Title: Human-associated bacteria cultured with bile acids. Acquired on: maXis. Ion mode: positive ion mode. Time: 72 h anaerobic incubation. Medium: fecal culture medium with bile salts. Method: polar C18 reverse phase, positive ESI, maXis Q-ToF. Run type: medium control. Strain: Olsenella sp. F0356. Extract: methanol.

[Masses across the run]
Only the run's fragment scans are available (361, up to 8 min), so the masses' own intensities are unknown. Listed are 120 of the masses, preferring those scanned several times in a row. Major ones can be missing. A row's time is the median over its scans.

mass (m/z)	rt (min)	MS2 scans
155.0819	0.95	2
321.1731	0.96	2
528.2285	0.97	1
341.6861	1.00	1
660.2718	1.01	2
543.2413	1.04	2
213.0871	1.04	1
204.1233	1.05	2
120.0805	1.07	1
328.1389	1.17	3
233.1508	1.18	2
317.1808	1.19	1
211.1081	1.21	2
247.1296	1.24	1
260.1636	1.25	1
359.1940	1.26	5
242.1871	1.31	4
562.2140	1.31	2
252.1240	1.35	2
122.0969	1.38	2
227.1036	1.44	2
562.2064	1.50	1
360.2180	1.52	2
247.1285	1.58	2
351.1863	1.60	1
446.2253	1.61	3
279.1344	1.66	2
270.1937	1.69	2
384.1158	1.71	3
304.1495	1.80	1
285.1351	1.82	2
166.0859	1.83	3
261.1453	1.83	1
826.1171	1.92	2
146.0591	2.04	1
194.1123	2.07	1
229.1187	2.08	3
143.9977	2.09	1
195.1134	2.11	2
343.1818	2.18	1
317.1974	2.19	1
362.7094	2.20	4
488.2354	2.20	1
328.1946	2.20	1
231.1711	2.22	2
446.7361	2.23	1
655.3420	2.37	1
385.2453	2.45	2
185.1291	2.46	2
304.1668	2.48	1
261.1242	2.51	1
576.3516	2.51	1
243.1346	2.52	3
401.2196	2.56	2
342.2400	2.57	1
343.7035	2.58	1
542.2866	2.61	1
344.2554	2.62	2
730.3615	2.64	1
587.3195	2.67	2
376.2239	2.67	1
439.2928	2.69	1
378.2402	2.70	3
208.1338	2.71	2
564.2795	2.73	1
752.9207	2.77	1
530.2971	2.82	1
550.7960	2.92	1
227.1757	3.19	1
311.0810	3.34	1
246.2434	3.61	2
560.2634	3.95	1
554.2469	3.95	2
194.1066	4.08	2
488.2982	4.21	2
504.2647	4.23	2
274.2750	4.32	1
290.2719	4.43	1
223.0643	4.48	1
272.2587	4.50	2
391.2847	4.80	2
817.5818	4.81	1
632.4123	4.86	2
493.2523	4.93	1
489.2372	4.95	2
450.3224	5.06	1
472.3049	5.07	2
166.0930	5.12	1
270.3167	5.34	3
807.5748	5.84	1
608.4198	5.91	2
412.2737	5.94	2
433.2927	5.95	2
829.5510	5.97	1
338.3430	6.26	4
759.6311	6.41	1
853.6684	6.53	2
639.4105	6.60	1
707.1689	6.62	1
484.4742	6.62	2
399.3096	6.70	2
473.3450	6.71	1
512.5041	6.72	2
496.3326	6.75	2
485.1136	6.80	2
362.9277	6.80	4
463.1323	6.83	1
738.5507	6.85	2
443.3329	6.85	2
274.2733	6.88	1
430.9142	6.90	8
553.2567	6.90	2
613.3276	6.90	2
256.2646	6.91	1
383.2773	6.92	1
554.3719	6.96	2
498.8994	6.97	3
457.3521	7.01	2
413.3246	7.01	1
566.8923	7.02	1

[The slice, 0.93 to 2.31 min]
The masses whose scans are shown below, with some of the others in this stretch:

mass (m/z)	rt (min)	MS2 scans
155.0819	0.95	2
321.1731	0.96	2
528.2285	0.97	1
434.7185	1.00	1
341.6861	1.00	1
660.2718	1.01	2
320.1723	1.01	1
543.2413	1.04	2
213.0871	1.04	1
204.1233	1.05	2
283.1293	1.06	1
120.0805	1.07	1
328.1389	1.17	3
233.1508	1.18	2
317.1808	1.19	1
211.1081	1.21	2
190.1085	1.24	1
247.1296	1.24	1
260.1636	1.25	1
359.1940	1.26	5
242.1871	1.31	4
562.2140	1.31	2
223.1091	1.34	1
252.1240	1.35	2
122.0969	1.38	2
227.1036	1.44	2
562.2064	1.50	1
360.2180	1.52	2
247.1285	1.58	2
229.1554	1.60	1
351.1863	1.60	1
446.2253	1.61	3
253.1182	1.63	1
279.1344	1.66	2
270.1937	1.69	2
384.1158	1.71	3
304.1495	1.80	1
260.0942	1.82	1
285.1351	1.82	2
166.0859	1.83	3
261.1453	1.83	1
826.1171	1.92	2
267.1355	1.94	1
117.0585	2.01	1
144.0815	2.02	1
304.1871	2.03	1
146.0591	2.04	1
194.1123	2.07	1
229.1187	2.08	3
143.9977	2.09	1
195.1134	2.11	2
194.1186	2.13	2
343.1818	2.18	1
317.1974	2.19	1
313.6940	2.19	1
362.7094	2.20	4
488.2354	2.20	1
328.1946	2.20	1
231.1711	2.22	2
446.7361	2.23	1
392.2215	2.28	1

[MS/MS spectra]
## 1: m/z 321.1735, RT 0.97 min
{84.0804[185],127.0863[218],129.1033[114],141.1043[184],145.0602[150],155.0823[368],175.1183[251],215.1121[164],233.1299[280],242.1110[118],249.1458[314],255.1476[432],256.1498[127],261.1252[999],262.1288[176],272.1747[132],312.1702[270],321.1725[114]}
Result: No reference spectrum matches. Formula: undetermined. Low-mass fragments fit 84.0804 C5H10N+. Commonly read as 84.0804 (lysine or pipecolate immonium), though other structures fit.

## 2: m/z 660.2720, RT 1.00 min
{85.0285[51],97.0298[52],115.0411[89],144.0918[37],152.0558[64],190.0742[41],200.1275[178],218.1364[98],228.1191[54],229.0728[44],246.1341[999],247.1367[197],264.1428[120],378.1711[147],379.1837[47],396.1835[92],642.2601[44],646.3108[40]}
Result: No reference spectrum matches. Formula: undetermined. Low-mass fragments fit 85.0285 C4H5O2+.

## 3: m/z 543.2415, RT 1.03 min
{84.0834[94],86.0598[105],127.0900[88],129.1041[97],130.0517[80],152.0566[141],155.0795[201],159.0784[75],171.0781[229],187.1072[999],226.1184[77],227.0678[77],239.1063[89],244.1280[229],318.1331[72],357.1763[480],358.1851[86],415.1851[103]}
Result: Ion C22H35N6O10+, likely [M+H]+ of C22H34N6O10; structure open. This scan alone may not settle the call.
Peak formulas, by exact mass:
- m/z 86.0598 C4H8NO+
- m/z 152.0566 C5H6N5O+
- m/z 155.0795 C5H9N5O+•
- m/z 171.0781 C10H9N3+•
- m/z 187.1072 C8H15N2O3+
- m/z 226.1184 C10H16N3O3+
- m/z 227.0678 C10H7N6O+
- m/z 239.1063 C16H15O2+
- m/z 318.1331 C17H20NO5+
- m/z 358.1851 C17H28NO7+

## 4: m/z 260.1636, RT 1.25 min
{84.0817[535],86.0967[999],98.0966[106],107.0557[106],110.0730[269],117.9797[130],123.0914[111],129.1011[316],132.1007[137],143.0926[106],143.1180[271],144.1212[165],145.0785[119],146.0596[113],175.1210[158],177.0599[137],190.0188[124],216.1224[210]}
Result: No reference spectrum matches. Formula: undetermined. Low-mass fragments fit 123.0914 C7H11N2+, 98.0966 C6H12N+, 86.0967 C5H12N+. Commonly read as 86.0967 (leucine or isoleucine immonium), though other structures fit.

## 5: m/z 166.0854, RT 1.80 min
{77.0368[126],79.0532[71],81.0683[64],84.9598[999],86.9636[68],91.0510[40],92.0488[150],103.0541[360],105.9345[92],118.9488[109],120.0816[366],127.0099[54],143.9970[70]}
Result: The ion is C9H12NO2+. This scan alone may not settle the call. Much of the strong signal is not assigned to this ion.

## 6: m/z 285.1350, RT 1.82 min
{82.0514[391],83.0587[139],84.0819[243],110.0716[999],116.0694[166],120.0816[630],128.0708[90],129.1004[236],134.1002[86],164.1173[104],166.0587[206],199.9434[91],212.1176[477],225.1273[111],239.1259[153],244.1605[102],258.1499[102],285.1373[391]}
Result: Ion formula probably C15H17N4O2+.
Candidates for C15H16N4O2 [M+H]+, with the chance of each:
- CYCLO(-HIS-PHE), O=C1NC(Cc2cnc[nH]2)C(=O)NC1Cc1ccccc1, p=39%
- not listed, p=61%
Peak formulas, by exact mass:
- m/z 110.0716 C5H8N3+
- m/z 120.0816 C8H10N+
- m/z 128.0708 C6H10NO2+
- m/z 164.1173 C9H14N3+
- m/z 212.1176 C13H14N3+ (loss of C2H3NO2)
- m/z 225.1273 C14H15N3+•
- m/z 285.1373 precursor

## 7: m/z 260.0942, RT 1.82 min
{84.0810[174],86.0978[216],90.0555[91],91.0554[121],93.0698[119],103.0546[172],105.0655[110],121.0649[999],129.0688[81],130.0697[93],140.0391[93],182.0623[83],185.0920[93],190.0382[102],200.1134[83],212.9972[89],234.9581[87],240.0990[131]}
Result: Ion C11H18NO4S+, likely [M+H]+ of C11H17NO4S; structure open.
Peak formulas, by exact mass:
- m/z 84.0810 C5H10N+
- m/z 90.0555 C3H8NO2+
- m/z 93.0698 C7H9+
- m/z 103.0546 C8H7+
- m/z 121.0649 C8H9O+
- m/z 182.0623 C9H12NOS+ (loss of C2H6O3)

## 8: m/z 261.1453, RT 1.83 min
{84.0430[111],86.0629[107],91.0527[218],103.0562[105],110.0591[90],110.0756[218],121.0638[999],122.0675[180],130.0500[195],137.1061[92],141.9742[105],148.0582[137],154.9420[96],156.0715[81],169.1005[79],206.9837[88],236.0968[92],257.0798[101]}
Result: Ion formula probably C11H21N2O5+. This scan alone may not settle the call.

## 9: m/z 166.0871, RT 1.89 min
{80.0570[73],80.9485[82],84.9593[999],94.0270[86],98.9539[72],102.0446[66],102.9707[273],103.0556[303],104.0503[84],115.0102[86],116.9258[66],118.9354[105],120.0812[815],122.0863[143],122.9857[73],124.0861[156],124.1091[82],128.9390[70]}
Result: The ion is C9H12NO2+. This scan alone may not settle the call. Much of the strong signal is not assigned to this ion.

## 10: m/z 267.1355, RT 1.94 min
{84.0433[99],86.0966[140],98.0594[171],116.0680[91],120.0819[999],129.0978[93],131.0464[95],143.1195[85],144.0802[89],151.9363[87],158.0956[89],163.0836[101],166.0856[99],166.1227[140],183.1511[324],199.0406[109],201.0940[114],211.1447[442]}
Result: Ion formula probably C13H19N2O4+. This scan alone may not settle the call.

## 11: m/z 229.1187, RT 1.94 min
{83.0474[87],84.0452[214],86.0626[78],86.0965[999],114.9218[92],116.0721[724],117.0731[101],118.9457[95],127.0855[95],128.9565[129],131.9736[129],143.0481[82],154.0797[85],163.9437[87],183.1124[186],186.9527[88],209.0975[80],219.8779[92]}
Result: Ion formula probably C10H17N2O4+.
Peak formulas, by exact mass:
- m/z 84.0452 C4H6NO+
- m/z 86.0965 C5H12N+
- m/z 183.1124 C9H15N2O2+ (loss of CH2O2)

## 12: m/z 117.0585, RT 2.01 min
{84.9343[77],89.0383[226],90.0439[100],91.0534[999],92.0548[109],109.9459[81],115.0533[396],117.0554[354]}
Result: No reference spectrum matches. Formula: undetermined. Low-mass fragments fit 89.0383 C7H5+.

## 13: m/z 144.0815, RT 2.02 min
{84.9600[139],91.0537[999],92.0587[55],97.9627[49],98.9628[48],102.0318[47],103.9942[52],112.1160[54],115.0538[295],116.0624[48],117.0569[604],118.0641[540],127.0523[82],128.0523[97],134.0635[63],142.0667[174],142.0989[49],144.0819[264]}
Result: The ion is C10H10N+. Class: Indoles and derivatives. This scan alone may not settle the call.
Peak formulas, by exact mass:
- m/z 91.0537 C7H7+ (loss of C3H3N)
- m/z 115.0538 C9H7+ (loss of CH3N)
- m/z 117.0569 C8H7N+•
- m/z 118.0641 C8H8N+ (loss of C2H2)
- m/z 144.0819 precursor

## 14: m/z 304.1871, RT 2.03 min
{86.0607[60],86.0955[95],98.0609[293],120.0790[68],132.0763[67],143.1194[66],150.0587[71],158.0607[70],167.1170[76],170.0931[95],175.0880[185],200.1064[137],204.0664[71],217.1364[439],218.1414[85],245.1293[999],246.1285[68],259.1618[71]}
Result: Ion formula probably C13H26N3O5+. This ion alone may not settle the call. Much of the strong signal is not assigned to this ion.

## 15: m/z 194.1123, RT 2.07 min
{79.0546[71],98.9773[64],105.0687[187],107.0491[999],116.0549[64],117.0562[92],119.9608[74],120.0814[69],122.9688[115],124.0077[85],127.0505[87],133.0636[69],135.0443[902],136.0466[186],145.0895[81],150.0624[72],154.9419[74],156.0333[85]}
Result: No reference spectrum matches. Formula: undetermined.

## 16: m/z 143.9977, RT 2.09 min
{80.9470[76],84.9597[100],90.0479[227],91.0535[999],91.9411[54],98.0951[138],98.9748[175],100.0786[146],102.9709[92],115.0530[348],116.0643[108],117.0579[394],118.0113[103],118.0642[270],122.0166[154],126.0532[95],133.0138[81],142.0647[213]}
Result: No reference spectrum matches. Formula: undetermined.

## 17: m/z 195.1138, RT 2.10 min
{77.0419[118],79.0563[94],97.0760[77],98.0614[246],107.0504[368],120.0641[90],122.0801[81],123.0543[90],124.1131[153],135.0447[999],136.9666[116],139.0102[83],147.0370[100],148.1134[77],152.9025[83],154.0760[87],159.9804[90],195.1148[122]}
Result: The ion is C10H15N2O2+. This scan alone may not settle the call.

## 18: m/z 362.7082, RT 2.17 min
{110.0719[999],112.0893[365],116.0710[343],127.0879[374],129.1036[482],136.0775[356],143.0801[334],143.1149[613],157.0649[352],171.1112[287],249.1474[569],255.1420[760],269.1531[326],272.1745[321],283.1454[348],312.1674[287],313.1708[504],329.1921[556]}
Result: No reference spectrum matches. Formula: undetermined. Low-mass fragments fit 116.0710 C5H10NO2+.

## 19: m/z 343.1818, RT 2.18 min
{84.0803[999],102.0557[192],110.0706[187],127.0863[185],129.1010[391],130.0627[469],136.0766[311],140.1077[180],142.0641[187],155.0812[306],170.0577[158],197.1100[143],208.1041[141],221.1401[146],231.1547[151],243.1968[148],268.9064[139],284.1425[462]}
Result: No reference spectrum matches. Formula: undetermined. Low-mass fragments fit 140.1077 C8H14NO+, 136.0766 C8H10NO+, 110.0706 C5H8N3+, 102.0557 C4H8NO2+, 84.0803 C5H10N+. Commonly read as 136.0766 (tyrosine immonium), 110.0706 (histidine immonium), 84.0803 (lysine or pipecolate immonium), though other structures fit.

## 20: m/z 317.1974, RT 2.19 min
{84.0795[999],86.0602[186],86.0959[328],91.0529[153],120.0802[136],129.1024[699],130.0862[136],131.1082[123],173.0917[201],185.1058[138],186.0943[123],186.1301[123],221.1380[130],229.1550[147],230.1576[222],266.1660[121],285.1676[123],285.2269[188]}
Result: Ion formula probably C17H25N4O2+. This ion alone may not settle the call.

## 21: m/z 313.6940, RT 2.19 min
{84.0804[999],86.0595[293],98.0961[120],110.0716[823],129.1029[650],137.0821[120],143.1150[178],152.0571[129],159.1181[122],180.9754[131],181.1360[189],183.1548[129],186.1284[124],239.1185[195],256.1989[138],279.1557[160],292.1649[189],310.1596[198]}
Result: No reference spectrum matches. Formula: undetermined. Low-mass fragments fit 98.0961 C6H12N+, 86.0595 C4H8NO+, 84.0804 C5H10N+. Commonly read as 84.0804 (lysine or pipecolate immonium), though other structures fit.

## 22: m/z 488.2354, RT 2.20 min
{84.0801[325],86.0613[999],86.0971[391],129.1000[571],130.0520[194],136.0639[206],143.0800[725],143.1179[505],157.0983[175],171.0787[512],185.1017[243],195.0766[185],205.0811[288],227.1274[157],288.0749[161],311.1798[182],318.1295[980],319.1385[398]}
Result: Ion formula probably C20H34N5O9+.
Candidates for C20H33N5O9 [M+H]+, with the chance of each:
- CC(C)CC(NC(=O)CN)C(=O)N1CC(O)CC1C(=O)NCC(=O)NC(CCC(=O)O)C(=O)O, p=32%
- not listed, p=68%
Peak formulas, by exact mass:
- m/z 84.0801 C5H10N+
- m/z 86.0971 C5H12N+
- m/z 130.0520 C8H6N2+•
- m/z 136.0639 C7H8N2O+•
- m/z 143.1179 C7H15N2O+
- m/z 171.0787 C10H9N3+•
- m/z 195.0766 C9H11N2O3+
- m/z 205.0811 C7H13N2O5+
- m/z 227.1274 C12H19O4+
- m/z 318.1295 C12H20N3O7+
- m/z 319.1385 C14H23O8+

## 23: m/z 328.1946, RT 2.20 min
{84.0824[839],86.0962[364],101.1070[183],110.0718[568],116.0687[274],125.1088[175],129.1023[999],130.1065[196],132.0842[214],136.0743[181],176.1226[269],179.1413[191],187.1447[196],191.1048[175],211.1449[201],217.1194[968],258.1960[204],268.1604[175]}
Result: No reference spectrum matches. Formula: undetermined. Low-mass fragments fit 101.1070 C5H13N2+, 86.0962 C5H12N+. Commonly read as 86.0962 (leucine or isoleucine immonium), though other structures fit.

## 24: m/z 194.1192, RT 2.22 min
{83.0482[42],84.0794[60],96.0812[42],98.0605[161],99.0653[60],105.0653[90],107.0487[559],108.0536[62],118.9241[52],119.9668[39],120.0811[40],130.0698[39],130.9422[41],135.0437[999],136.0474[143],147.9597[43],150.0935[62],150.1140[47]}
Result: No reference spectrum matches. Formula: undetermined. Low-mass fragments fit 98.0605 C5H8NO+.

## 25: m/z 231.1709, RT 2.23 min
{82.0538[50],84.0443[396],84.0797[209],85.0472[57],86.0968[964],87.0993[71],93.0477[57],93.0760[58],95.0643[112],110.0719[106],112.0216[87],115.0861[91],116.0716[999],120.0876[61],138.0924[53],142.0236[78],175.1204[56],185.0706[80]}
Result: Ion C11H23N2O3+, likely [M+H]+ of C11H22N2O3; structure open. This scan alone may not settle the call.
Peak formulas, by exact mass:
- m/z 84.0443 C4H6NO+
- m/z 86.0968 C5H12N+
- m/z 115.0861 C5H11N2O+

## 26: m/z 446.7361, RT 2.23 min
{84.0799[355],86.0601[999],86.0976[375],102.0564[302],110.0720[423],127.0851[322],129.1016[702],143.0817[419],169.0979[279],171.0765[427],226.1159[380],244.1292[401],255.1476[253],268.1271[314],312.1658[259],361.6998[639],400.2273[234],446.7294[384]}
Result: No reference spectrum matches. Formula: undetermined. Low-mass fragments fit 86.0601 C4H8NO+, 84.0799 C5H10N+. Commonly read as 84.0799 (lysine or pipecolate immonium), though other structures fit.

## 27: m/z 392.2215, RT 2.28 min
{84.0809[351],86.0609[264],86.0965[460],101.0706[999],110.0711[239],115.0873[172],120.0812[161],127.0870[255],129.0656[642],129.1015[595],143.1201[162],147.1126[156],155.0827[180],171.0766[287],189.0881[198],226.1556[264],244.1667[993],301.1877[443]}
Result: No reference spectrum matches. Candidate ion formulas, none certain: C17H34N3O5S+, score 0.10. Low-mass fragments fit 147.1126 C6H15N2O2+, 129.0656 C5H9N2O2+, 127.0870 C6H11N2O+, 120.0812 C8H10N+, 115.0873 C5H11N2O+, 110.0711 C5H8N3+, 101.0706 C4H9N2O+, 86.0965 C5H12N+, 86.0609 C4H8NO+, 84.0809 C5H10N+. Commonly read as 120.0812 (phenylalanine immonium), 110.0711 (histidine immonium), 86.0965 (leucine or isoleucine immonium), though other structures fit.

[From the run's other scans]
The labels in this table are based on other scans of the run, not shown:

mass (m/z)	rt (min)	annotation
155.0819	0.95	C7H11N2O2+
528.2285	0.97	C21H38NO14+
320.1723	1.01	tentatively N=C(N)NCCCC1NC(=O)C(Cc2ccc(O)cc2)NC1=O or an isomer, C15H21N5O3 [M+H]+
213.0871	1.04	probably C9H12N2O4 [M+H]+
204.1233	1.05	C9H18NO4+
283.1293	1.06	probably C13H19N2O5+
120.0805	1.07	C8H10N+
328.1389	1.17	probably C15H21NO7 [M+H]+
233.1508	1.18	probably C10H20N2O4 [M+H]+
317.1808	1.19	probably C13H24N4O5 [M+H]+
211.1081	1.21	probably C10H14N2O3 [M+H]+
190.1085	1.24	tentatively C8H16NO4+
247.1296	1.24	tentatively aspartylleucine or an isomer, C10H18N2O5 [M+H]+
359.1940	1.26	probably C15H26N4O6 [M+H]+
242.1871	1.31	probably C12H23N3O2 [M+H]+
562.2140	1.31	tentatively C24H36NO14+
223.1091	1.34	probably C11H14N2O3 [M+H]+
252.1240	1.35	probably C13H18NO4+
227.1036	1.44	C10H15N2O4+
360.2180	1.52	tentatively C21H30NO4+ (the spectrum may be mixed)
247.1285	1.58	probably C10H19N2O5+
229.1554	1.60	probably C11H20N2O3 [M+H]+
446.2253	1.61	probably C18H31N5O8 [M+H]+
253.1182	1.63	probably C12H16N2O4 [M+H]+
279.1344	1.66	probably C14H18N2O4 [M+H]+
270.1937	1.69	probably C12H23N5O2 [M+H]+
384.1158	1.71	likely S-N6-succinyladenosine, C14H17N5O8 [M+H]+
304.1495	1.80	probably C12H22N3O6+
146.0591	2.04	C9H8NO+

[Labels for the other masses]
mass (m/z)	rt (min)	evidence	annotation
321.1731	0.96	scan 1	unknown
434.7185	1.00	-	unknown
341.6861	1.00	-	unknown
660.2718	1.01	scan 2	unknown
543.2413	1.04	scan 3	probably C22H34N6O10 [M+H]+
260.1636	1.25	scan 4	unknown
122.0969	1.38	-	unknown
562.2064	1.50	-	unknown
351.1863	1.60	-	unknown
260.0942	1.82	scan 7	probably C11H17NO4S [M+H]+
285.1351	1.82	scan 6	tentatively C15H17N4O2+
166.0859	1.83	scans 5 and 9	probably C9H12NO2+ (the spectrum may be mixed)
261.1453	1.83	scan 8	tentatively C11H21N2O5+
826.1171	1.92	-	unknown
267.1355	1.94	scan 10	tentatively C13H19N2O4+
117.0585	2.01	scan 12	unknown
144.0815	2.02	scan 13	probably C10H10N+
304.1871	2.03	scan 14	tentatively C13H26N3O5+ (the spectrum may be mixed)
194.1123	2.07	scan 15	unknown
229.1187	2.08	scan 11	tentatively C10H17N2O4+
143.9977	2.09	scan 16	unknown
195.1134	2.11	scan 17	probably C10H15N2O2+
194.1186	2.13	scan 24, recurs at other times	unknown (perhaps background, or a peak's tail)
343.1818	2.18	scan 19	unknown
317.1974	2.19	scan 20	tentatively C17H25N4O2+
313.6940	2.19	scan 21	unknown
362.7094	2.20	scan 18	unknown
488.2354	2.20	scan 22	tentatively C20H34N5O9+
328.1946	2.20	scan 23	unknown
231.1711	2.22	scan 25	probably C11H22N2O3 [M+H]+
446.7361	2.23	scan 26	unknown
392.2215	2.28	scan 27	unknown